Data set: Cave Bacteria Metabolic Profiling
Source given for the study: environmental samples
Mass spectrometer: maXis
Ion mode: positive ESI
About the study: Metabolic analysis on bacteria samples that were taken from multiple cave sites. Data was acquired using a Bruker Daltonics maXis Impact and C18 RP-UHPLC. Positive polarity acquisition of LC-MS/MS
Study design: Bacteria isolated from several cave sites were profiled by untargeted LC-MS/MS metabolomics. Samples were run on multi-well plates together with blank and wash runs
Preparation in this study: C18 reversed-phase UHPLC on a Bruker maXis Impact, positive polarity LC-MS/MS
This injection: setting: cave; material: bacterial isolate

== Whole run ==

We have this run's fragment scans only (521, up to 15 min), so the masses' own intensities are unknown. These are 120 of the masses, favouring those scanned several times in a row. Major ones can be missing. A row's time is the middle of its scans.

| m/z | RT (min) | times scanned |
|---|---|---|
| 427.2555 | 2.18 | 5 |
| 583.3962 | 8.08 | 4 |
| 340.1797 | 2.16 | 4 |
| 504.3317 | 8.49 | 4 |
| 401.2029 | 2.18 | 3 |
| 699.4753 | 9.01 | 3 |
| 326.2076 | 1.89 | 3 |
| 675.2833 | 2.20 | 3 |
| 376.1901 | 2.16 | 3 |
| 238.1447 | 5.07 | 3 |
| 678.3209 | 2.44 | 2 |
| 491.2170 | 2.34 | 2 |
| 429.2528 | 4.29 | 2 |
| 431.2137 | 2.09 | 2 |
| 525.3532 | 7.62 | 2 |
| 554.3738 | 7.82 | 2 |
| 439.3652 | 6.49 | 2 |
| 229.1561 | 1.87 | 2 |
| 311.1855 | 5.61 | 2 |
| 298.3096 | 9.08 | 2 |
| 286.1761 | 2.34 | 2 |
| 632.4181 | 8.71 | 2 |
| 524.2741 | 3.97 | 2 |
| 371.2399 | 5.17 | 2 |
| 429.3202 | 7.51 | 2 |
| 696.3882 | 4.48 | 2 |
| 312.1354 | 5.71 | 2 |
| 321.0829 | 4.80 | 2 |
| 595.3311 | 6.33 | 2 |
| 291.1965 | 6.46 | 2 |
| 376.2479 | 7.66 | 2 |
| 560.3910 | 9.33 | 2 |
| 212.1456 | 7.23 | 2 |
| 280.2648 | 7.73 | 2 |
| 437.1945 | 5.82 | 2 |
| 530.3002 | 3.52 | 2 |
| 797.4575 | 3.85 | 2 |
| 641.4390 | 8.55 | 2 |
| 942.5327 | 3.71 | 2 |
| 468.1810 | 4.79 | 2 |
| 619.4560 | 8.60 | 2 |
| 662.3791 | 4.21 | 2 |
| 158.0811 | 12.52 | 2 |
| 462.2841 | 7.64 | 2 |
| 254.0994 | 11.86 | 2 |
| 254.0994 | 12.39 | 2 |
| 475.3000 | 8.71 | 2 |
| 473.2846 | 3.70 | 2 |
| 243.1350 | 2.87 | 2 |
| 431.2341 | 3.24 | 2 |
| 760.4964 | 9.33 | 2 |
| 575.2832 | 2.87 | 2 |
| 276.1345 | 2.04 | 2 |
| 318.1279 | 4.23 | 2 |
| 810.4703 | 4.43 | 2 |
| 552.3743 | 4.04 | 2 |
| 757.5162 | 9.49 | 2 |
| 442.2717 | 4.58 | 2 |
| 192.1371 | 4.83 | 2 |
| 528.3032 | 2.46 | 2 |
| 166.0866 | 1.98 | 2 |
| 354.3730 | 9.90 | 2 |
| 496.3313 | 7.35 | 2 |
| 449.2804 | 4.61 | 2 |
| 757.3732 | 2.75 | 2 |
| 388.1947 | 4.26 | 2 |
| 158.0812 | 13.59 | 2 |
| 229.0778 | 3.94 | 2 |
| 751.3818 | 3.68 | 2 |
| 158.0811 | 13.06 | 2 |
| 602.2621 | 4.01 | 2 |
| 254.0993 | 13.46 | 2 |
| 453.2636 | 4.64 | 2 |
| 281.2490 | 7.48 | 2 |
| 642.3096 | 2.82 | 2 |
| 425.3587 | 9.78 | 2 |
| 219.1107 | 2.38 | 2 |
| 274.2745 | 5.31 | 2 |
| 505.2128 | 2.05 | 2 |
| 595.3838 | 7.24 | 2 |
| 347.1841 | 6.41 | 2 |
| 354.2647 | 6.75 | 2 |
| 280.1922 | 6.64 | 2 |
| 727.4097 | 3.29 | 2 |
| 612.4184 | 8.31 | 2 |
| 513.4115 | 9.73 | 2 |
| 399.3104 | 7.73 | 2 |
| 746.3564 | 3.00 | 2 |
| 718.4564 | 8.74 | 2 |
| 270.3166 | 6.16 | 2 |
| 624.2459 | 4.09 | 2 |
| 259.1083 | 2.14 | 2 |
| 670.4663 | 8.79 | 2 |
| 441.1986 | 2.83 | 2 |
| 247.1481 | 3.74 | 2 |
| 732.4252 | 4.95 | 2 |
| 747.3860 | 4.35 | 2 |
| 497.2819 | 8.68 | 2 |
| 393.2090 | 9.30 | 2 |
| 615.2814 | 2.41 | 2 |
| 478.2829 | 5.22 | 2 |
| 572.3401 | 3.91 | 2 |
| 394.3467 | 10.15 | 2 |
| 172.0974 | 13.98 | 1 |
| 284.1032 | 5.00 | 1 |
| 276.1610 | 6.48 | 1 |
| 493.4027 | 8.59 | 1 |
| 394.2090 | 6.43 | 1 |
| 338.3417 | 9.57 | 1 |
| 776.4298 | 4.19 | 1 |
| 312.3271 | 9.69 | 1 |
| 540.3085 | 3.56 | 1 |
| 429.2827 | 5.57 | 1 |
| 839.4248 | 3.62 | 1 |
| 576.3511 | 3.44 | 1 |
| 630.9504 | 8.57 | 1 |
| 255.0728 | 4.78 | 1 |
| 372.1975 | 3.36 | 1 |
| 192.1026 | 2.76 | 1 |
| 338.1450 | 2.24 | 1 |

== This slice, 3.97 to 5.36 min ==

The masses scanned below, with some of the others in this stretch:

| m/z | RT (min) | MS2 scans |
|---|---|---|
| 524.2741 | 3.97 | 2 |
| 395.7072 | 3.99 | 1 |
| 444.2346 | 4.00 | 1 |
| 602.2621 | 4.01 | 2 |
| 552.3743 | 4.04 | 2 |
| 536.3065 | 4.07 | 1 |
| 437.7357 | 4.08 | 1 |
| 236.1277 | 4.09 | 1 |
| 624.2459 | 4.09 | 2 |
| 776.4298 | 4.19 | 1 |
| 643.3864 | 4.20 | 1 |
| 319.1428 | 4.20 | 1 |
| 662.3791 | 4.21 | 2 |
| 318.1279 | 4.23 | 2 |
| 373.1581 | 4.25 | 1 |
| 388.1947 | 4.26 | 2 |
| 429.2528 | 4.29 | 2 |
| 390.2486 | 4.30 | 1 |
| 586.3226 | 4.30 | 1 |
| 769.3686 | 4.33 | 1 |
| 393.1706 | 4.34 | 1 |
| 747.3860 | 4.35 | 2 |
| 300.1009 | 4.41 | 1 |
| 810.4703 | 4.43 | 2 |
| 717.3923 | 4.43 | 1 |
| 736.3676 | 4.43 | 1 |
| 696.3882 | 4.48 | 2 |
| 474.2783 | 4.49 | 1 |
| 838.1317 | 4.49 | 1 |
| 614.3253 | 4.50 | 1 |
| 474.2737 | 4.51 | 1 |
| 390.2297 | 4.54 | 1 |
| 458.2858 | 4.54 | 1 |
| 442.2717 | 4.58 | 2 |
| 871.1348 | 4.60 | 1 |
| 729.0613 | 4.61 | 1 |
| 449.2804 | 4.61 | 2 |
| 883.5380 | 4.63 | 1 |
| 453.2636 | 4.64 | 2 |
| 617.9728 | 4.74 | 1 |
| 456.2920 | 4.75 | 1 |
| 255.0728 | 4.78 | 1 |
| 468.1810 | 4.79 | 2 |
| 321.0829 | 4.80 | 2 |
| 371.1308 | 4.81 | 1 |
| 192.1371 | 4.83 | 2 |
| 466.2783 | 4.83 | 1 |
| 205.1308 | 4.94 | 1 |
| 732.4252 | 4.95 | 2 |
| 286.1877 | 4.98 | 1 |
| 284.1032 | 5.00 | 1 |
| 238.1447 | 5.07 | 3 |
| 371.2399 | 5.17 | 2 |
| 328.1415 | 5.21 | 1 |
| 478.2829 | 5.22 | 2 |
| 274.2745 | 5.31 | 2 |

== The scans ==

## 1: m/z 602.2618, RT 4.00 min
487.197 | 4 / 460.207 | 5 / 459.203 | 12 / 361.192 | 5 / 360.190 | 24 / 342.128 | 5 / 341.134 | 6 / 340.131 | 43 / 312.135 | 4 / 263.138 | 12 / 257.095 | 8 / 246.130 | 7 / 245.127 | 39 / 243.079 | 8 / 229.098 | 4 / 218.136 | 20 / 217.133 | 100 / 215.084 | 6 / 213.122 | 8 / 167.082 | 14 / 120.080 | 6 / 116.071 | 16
Likely formula C29H39N5O7S ([M+H]+, ion C29H40N5O7S+). Confidence 0.96.
Ranked candidates for C29H39N5O7S [M+H]+:
  CSCCC(NC(=O)C1CCC(=O)N1)C(=O)N1CCCC1C(=O)NC(Cc1ccccc1)C(=O)N1CCCC1C(=O)O (in silico), p=22%
  none of these, p=78%
Fragment ions:
  116.071: C5H10NO2+
  120.080: C8H10N+
  167.082: C8H11N2O2+
  217.133: C13H17N2O+
  263.138: C14H19N2O3+

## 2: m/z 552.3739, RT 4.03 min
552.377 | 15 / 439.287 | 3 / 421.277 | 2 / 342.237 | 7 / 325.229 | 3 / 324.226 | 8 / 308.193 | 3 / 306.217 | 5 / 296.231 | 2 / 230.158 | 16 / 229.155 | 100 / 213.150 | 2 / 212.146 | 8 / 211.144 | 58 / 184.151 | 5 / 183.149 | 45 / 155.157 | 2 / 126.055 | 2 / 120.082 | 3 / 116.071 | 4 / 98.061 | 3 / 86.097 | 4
Likely formula C28H49N5O6 ([M+H]+, ion C28H50N5O6+). Confidence 0.96.
Ranked candidates for C28H49N5O6 [M+H]+:
  CC(C)CC(N)C(=O)N1CCCC1C(=O)NC(CC(C)C)C(=O)N1CCCC1C(=O)NC(CC(C)C)C(=O)O, p=33%
  CCC(C)C(N)C(=O)N1CCCC1C(=O)NC(C(=O)N1CCCC1C(=O)NC(C(=O)O)C(C)CC)C(C)CC (in silico), p=10%
  none of these, p=57%
Fragment ions:
  183.149: C10H19N2O+
  211.144: C11H19N2O2+
  229.155: C11H21N2O3+
  552.377: C28H50N5O6+ (precursor)

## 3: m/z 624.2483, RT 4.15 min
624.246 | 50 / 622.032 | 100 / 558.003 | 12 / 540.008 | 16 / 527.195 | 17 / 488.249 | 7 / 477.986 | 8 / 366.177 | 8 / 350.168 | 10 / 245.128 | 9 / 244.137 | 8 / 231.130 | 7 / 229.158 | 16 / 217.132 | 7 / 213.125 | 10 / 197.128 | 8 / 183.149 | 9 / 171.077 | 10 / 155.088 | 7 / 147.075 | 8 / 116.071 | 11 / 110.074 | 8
Comes out with scan 1, and the two masses fit one molecule, C29H39N5O7S, as [M+H]+ there and [M+Na]+ here. So this ion is probably C29H39N5NaO7S+.

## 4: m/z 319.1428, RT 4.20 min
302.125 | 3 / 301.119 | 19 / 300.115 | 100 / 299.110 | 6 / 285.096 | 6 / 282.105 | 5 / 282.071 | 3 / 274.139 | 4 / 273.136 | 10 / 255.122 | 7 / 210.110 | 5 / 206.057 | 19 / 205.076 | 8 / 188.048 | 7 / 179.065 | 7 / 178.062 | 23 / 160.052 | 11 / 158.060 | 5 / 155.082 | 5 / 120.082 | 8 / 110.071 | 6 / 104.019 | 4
Ion formula probably C15H19N4O4+. A better scan would help confirm this. Some main peaks are unassigned, so the spectrum may be mixed.

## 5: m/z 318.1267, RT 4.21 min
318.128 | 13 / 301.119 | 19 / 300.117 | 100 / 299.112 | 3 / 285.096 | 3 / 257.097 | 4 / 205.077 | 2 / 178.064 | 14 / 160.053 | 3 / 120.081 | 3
Tentative formulas, best first: C16H17FN3O3+ 0.53. The first would be C16H16FN3O3 as [M+H]+. Neutral losses: H2O to 300.117.

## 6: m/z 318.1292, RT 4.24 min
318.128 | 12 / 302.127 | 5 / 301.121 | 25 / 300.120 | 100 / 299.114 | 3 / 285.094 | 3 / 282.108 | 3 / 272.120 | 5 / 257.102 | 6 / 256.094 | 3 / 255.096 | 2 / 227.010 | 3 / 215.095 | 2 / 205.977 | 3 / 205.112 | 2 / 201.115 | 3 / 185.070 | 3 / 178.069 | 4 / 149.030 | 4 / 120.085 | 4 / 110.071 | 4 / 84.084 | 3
Tentative formulas, best first: C16H20N3O2S+ 0.11. Neutral losses: H2O to 300.120.

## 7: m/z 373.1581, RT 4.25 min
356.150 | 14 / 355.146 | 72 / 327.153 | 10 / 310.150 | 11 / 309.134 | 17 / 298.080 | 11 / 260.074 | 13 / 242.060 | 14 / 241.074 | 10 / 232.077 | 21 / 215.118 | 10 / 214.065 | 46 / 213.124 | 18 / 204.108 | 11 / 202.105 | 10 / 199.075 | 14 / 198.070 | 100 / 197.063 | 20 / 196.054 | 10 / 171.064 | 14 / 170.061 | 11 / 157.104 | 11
Tentative formulas, best first: C20H22FN2O4+ 0.51. The first would be C20H21FN2O4 as [M+H]+. If C20H22FN2O4+: fragment formulas: 355.146 C20H20FN2O3+, 327.153 C19H20FN2O2+, 232.077 C13H11FNO2+, 214.065 C13H9FNO+, 202.105 C9H16NO4+, 198.070 C13H9FN+, 197.063 C10H10FO3+, 196.054 C13H7FN+, 171.064 C8H11O4+, 157.104 C9H14FO+. Neutral losses: H2O to 355.146.

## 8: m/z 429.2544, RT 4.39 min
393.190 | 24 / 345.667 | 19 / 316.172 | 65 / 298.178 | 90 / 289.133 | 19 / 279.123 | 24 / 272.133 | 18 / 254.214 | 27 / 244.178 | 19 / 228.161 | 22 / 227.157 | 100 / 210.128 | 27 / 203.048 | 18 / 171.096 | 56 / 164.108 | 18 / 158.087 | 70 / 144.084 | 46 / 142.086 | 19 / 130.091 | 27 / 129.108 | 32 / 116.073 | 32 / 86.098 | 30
Ion formula probably C23H33N4O4+. A better scan would help confirm this. Confidence 0.73.
Fragment ions:
  86.098: C5H12N+
  142.086: C7H12NO2+
  164.108: C10H14NO+
  210.128: C15H16N+
  227.157: C15H19N2+
  254.214: C15H28NO2+
  316.172: C22H22NO+

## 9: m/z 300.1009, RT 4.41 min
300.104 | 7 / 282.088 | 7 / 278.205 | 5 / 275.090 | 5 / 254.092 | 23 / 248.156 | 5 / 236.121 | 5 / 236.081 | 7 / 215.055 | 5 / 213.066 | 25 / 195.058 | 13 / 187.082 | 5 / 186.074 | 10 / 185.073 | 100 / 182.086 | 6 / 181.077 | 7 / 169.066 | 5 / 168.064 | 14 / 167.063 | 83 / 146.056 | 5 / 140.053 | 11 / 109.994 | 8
Ion formula probably C15H14N3O4+. A better scan would help confirm this. Confidence 0.63.
Fragment ions:
  146.056: C4H8N3O3+
  181.077: C12H9N2+
  185.073: C11H9N2O+
  213.066: C12H9N2O2+ loss of C3H5NO2
  236.081: C14H10N3O+ loss of CH2O2 + H2O
  254.092: C14H12N3O2+ loss of CH2O2
  282.088: C15H12N3O3+ loss of H2O

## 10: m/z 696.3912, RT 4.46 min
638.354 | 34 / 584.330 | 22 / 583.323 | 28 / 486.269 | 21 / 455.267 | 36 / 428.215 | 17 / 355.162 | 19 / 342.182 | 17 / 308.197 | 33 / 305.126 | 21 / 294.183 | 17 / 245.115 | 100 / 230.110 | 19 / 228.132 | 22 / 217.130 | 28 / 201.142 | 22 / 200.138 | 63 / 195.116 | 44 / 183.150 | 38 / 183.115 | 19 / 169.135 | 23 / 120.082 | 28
Unknown.

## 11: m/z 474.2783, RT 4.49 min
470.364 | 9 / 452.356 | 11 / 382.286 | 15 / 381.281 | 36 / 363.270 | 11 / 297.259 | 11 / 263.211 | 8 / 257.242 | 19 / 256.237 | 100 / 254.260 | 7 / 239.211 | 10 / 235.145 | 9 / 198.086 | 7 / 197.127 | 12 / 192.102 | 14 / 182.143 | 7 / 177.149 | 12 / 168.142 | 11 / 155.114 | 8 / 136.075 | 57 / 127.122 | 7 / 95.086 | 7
Tentative formulas, best first: C26H40N3O3S+ 0.08. Low-mass fragments fit 127.122 C7H15N2+.

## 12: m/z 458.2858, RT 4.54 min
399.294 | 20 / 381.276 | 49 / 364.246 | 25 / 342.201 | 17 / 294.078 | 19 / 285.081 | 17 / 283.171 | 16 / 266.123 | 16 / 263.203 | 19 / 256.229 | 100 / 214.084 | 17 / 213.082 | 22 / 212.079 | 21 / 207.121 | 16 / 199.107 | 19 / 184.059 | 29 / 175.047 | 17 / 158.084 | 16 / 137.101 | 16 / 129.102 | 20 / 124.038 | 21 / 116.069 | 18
Low-mass fragments fit 116.069 C5H10NO2+.

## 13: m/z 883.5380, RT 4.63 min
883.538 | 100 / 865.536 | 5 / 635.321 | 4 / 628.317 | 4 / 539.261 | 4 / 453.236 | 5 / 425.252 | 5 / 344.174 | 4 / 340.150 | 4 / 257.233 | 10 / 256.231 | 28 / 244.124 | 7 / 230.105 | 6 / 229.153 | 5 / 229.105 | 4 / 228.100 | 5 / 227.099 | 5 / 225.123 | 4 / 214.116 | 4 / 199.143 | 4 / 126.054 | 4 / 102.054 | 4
Low-mass fragments fit 102.054 C4H8NO2+.

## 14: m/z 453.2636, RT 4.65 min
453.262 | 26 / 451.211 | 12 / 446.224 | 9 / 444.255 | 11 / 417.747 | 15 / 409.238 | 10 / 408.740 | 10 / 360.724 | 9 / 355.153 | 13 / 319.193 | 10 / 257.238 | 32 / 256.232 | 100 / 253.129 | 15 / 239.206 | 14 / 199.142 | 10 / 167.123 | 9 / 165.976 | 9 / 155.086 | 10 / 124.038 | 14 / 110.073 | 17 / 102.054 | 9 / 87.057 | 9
Low-mass fragments fit 102.054 C4H8NO2+, 87.057 C3H7N2O+.

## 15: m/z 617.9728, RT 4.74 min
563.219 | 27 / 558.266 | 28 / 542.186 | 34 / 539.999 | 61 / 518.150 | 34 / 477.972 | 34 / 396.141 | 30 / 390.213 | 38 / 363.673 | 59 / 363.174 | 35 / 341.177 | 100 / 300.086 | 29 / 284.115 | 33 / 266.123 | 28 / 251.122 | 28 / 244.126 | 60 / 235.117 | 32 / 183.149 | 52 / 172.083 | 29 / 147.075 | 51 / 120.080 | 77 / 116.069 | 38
Low-mass fragments fit 147.075 C5H11N2O3+, 116.069 C5H10NO2+.

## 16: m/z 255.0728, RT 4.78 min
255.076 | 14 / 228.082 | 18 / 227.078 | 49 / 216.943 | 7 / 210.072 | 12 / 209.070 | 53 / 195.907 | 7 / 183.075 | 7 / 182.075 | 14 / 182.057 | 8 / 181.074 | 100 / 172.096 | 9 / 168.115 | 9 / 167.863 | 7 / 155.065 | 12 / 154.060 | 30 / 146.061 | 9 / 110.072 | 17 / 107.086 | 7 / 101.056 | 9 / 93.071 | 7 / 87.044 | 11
Neutral losses: CO to 227.078, C2H2O3 to 181.074. Low-mass fragments fit 93.071 C7H9+, 87.044 C4H7O2+.

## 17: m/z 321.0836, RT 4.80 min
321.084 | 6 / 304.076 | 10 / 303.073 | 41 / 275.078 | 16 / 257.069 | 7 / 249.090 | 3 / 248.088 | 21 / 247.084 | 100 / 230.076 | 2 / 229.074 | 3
Likely formula C18H12N2O4 ([M+H]+, ion C18H13N2O4+).

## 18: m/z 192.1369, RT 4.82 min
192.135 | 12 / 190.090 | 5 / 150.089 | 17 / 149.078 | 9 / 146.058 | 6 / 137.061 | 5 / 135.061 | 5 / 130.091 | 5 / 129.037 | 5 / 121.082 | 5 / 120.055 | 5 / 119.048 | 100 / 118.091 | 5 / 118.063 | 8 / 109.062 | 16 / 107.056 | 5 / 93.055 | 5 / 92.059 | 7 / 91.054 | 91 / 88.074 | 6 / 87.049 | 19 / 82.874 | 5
Ion formula C12H18NO+; adduct and structure open. Confidence 0.98. Class: Benzene and substituted derivatives.
Fragment ions:
  91.054: C7H7+
  119.048: C8H7O+ loss of C4H11N

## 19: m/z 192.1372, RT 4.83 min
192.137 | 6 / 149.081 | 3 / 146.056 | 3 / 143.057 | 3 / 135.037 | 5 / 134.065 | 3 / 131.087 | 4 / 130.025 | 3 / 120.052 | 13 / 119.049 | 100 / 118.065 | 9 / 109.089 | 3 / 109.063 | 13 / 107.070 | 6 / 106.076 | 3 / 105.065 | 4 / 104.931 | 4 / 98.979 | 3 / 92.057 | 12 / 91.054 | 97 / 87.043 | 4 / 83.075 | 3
Ion formula C12H18NO+; adduct and structure open. A better scan would help confirm this. Confidence 0.98.
Fragment ions:
  91.054: C7H7+
  118.065: C8H8N+ loss of C4H10O
  119.049: C8H7O+ loss of C4H11N
  131.087: C10H11+ loss of C2H7NO
  192.137: C12H18NO+ (precursor)

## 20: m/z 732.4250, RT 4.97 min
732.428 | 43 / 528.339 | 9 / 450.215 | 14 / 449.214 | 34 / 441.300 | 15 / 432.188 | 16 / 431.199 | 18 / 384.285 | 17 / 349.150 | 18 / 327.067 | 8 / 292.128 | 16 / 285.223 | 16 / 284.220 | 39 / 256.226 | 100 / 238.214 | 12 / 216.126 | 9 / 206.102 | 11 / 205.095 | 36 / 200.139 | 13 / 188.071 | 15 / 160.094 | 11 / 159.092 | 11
Likely formula C36H57N7O9 ([M+H]+, ion C36H58N7O9+). Confidence 0.90.
Fragment ions:
  159.092: C10H11N2+
  188.071: C11H10NO2+
  200.139: C9H18N3O2+
  238.214: C15H28NO+
  732.428: C36H58N7O9+ (precursor)

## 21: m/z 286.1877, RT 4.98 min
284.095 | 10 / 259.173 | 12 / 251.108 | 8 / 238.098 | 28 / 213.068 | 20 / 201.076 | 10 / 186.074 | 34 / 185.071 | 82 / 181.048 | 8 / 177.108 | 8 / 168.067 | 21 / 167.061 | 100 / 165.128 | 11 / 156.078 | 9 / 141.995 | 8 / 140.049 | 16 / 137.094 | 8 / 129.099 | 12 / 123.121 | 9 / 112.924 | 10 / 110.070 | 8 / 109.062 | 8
No confident match or formula.

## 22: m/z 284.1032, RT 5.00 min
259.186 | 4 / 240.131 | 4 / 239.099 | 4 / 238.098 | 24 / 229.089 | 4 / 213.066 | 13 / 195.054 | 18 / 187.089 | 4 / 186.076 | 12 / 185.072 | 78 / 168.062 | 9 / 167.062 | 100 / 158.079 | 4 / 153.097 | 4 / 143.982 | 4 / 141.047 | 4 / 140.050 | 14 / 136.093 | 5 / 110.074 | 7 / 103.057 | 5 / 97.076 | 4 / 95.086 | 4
Likely formula C15H13N3O3 ([M+H]+, ion C15H14N3O3+). Confidence 0.96.
Ranked candidates for C15H13N3O3 [M+H]+:
  2-(9H-pyrido[3,4-b]indole-3-carbonylamino)propanoic acid, CC(NC(=O)c1cc2c(cn1)[nH]c1ccccc12)C(=O)O, p=51%
  CC(NC(=O)c1nccc2c1[nH]c1ccccc12)C(=O)O (in silico), p=8%
  none of these, p=41%
Fragment ions:
  97.076: C5H9N2+
  140.050: C10H6N+
  167.062: C11H7N2+
  185.072: C11H9N2O+ loss of C4H5NO2
  187.089: C11H11N2O+ loss of C4H3NO2
  195.054: C12H7N2O+ loss of C3H7NO2
  213.066: C12H9N2O2+ loss of C3H5NO
  238.098: C14H12N3O+ loss of CH2O2

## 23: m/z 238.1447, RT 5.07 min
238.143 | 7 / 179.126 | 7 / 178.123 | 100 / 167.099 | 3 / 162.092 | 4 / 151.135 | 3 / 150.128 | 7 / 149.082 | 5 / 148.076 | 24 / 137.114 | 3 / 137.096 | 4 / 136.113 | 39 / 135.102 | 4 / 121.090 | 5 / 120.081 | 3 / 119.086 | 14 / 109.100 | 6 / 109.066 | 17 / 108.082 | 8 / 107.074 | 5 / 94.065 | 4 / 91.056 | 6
Likely formula C13H19NO3 ([M+H]+, ion C13H20NO3+). Confidence 0.83.
Fragment ions:
  108.082: C7H10N+
  109.066: C7H9O+
  109.100: C8H13+
  119.086: C9H11+
  136.113: C9H14N+
  148.076: C9H10NO+ loss of C4H10O2
  150.128: C10H16N+ loss of C3H4O3
  162.092: C10H12NO+ loss of C3H8O2
  178.123: C11H16NO+ loss of C2H4O2
  238.143: C13H20NO3+ (precursor)

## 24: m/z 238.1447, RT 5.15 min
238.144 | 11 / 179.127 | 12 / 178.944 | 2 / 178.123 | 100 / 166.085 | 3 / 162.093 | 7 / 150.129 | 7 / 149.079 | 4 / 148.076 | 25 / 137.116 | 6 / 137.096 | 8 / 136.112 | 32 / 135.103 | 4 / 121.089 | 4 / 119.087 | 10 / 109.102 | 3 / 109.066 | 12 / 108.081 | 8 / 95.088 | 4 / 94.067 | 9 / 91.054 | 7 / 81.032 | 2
Likely formula C13H19NO3 ([M+H]+, ion C13H20NO3+). Confidence 0.83.
Fragment ions:
  91.054: C7H7+
  94.067: C6H8N+
  108.081: C7H10N+
  109.066: C7H9O+
  119.087: C9H11+
  136.112: C9H14N+
  137.096: C9H13O+
  148.076: C9H10NO+ loss of C4H10O2
  150.129: C10H16N+ loss of C3H4O3
  162.093: C10H12NO+ loss of C3H8O2
  178.123: C11H16NO+ loss of C2H4O2
  238.144: C13H20NO3+ (precursor)

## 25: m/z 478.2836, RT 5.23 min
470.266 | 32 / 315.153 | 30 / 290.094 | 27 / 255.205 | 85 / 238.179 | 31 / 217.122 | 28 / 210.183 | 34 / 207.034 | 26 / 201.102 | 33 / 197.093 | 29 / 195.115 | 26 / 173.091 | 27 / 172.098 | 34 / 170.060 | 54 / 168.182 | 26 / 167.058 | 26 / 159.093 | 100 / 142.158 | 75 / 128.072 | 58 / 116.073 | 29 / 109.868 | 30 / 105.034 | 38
Low-mass fragments fit 142.158 C9H20N+.

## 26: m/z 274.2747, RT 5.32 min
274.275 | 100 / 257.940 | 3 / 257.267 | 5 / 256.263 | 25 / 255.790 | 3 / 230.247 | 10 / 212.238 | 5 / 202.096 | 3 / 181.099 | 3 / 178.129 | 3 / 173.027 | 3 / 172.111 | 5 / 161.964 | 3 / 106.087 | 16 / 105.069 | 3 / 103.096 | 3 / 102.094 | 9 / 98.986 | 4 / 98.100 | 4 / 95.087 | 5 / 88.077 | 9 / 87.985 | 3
Ion formula probably C16H36NO2+.

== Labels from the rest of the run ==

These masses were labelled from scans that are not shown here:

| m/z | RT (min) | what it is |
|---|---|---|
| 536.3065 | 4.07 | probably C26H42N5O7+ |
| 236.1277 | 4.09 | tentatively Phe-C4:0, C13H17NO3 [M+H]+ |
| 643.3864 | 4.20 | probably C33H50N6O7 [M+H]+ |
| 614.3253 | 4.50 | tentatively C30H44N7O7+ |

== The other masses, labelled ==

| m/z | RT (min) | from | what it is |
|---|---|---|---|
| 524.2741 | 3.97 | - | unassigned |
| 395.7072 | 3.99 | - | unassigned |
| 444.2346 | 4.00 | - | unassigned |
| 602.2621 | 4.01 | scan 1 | probably C29H39N5O7S [M+H]+ |
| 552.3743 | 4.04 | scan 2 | probably C28H49N5O6 [M+H]+ |
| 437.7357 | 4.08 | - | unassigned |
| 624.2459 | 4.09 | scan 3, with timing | probably [M+Na]+ of the molecule that gives 602.2621 (C29H39N5O7S) |
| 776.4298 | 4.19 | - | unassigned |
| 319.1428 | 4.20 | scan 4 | tentatively C15H19N4O4+ (the spectrum may be mixed) |
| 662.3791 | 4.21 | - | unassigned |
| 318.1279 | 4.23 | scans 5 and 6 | unassigned |
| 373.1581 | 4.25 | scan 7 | unassigned |
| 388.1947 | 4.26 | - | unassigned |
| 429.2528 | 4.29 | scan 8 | tentatively C23H33N4O4+ |
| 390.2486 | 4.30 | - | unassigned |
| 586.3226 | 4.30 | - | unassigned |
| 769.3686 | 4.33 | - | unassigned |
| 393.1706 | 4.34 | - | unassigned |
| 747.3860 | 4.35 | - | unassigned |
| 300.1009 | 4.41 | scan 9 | tentatively C15H14N3O4+ |
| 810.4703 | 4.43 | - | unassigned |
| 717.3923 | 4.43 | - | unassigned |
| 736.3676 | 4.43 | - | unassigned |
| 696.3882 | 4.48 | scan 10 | unassigned |
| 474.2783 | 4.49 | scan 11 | unassigned |
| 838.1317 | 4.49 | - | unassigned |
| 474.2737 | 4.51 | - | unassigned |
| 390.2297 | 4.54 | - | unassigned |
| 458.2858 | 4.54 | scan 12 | unassigned |
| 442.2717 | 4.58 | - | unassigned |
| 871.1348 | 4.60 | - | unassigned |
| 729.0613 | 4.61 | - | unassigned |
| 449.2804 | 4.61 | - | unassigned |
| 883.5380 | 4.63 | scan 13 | unassigned |
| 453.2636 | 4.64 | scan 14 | unassigned |
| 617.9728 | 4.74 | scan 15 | unassigned |
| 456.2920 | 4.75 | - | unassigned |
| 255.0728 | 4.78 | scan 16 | unassigned |
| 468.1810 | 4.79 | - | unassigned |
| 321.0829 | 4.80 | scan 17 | probably C18H12N2O4 [M+H]+ |
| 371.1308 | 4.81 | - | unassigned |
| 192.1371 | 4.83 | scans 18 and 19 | C12H18NO+ |
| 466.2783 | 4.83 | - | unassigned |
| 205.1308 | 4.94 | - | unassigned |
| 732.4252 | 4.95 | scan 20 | probably C36H57N7O9 [M+H]+ |
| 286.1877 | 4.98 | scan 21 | unassigned |
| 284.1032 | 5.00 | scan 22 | probably C15H13N3O3 [M+H]+ |
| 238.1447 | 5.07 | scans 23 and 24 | probably C13H19NO3 [M+H]+ |
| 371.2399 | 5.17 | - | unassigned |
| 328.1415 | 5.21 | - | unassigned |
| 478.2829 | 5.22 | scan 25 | unassigned |
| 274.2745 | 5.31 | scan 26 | tentatively C16H36NO2+ |

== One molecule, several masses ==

- At 4.01 min, 2 masses probably come from one molecule, C29H39N5O7S: 602.2621 [M+H]+ and 624.2459 [M+Na]+.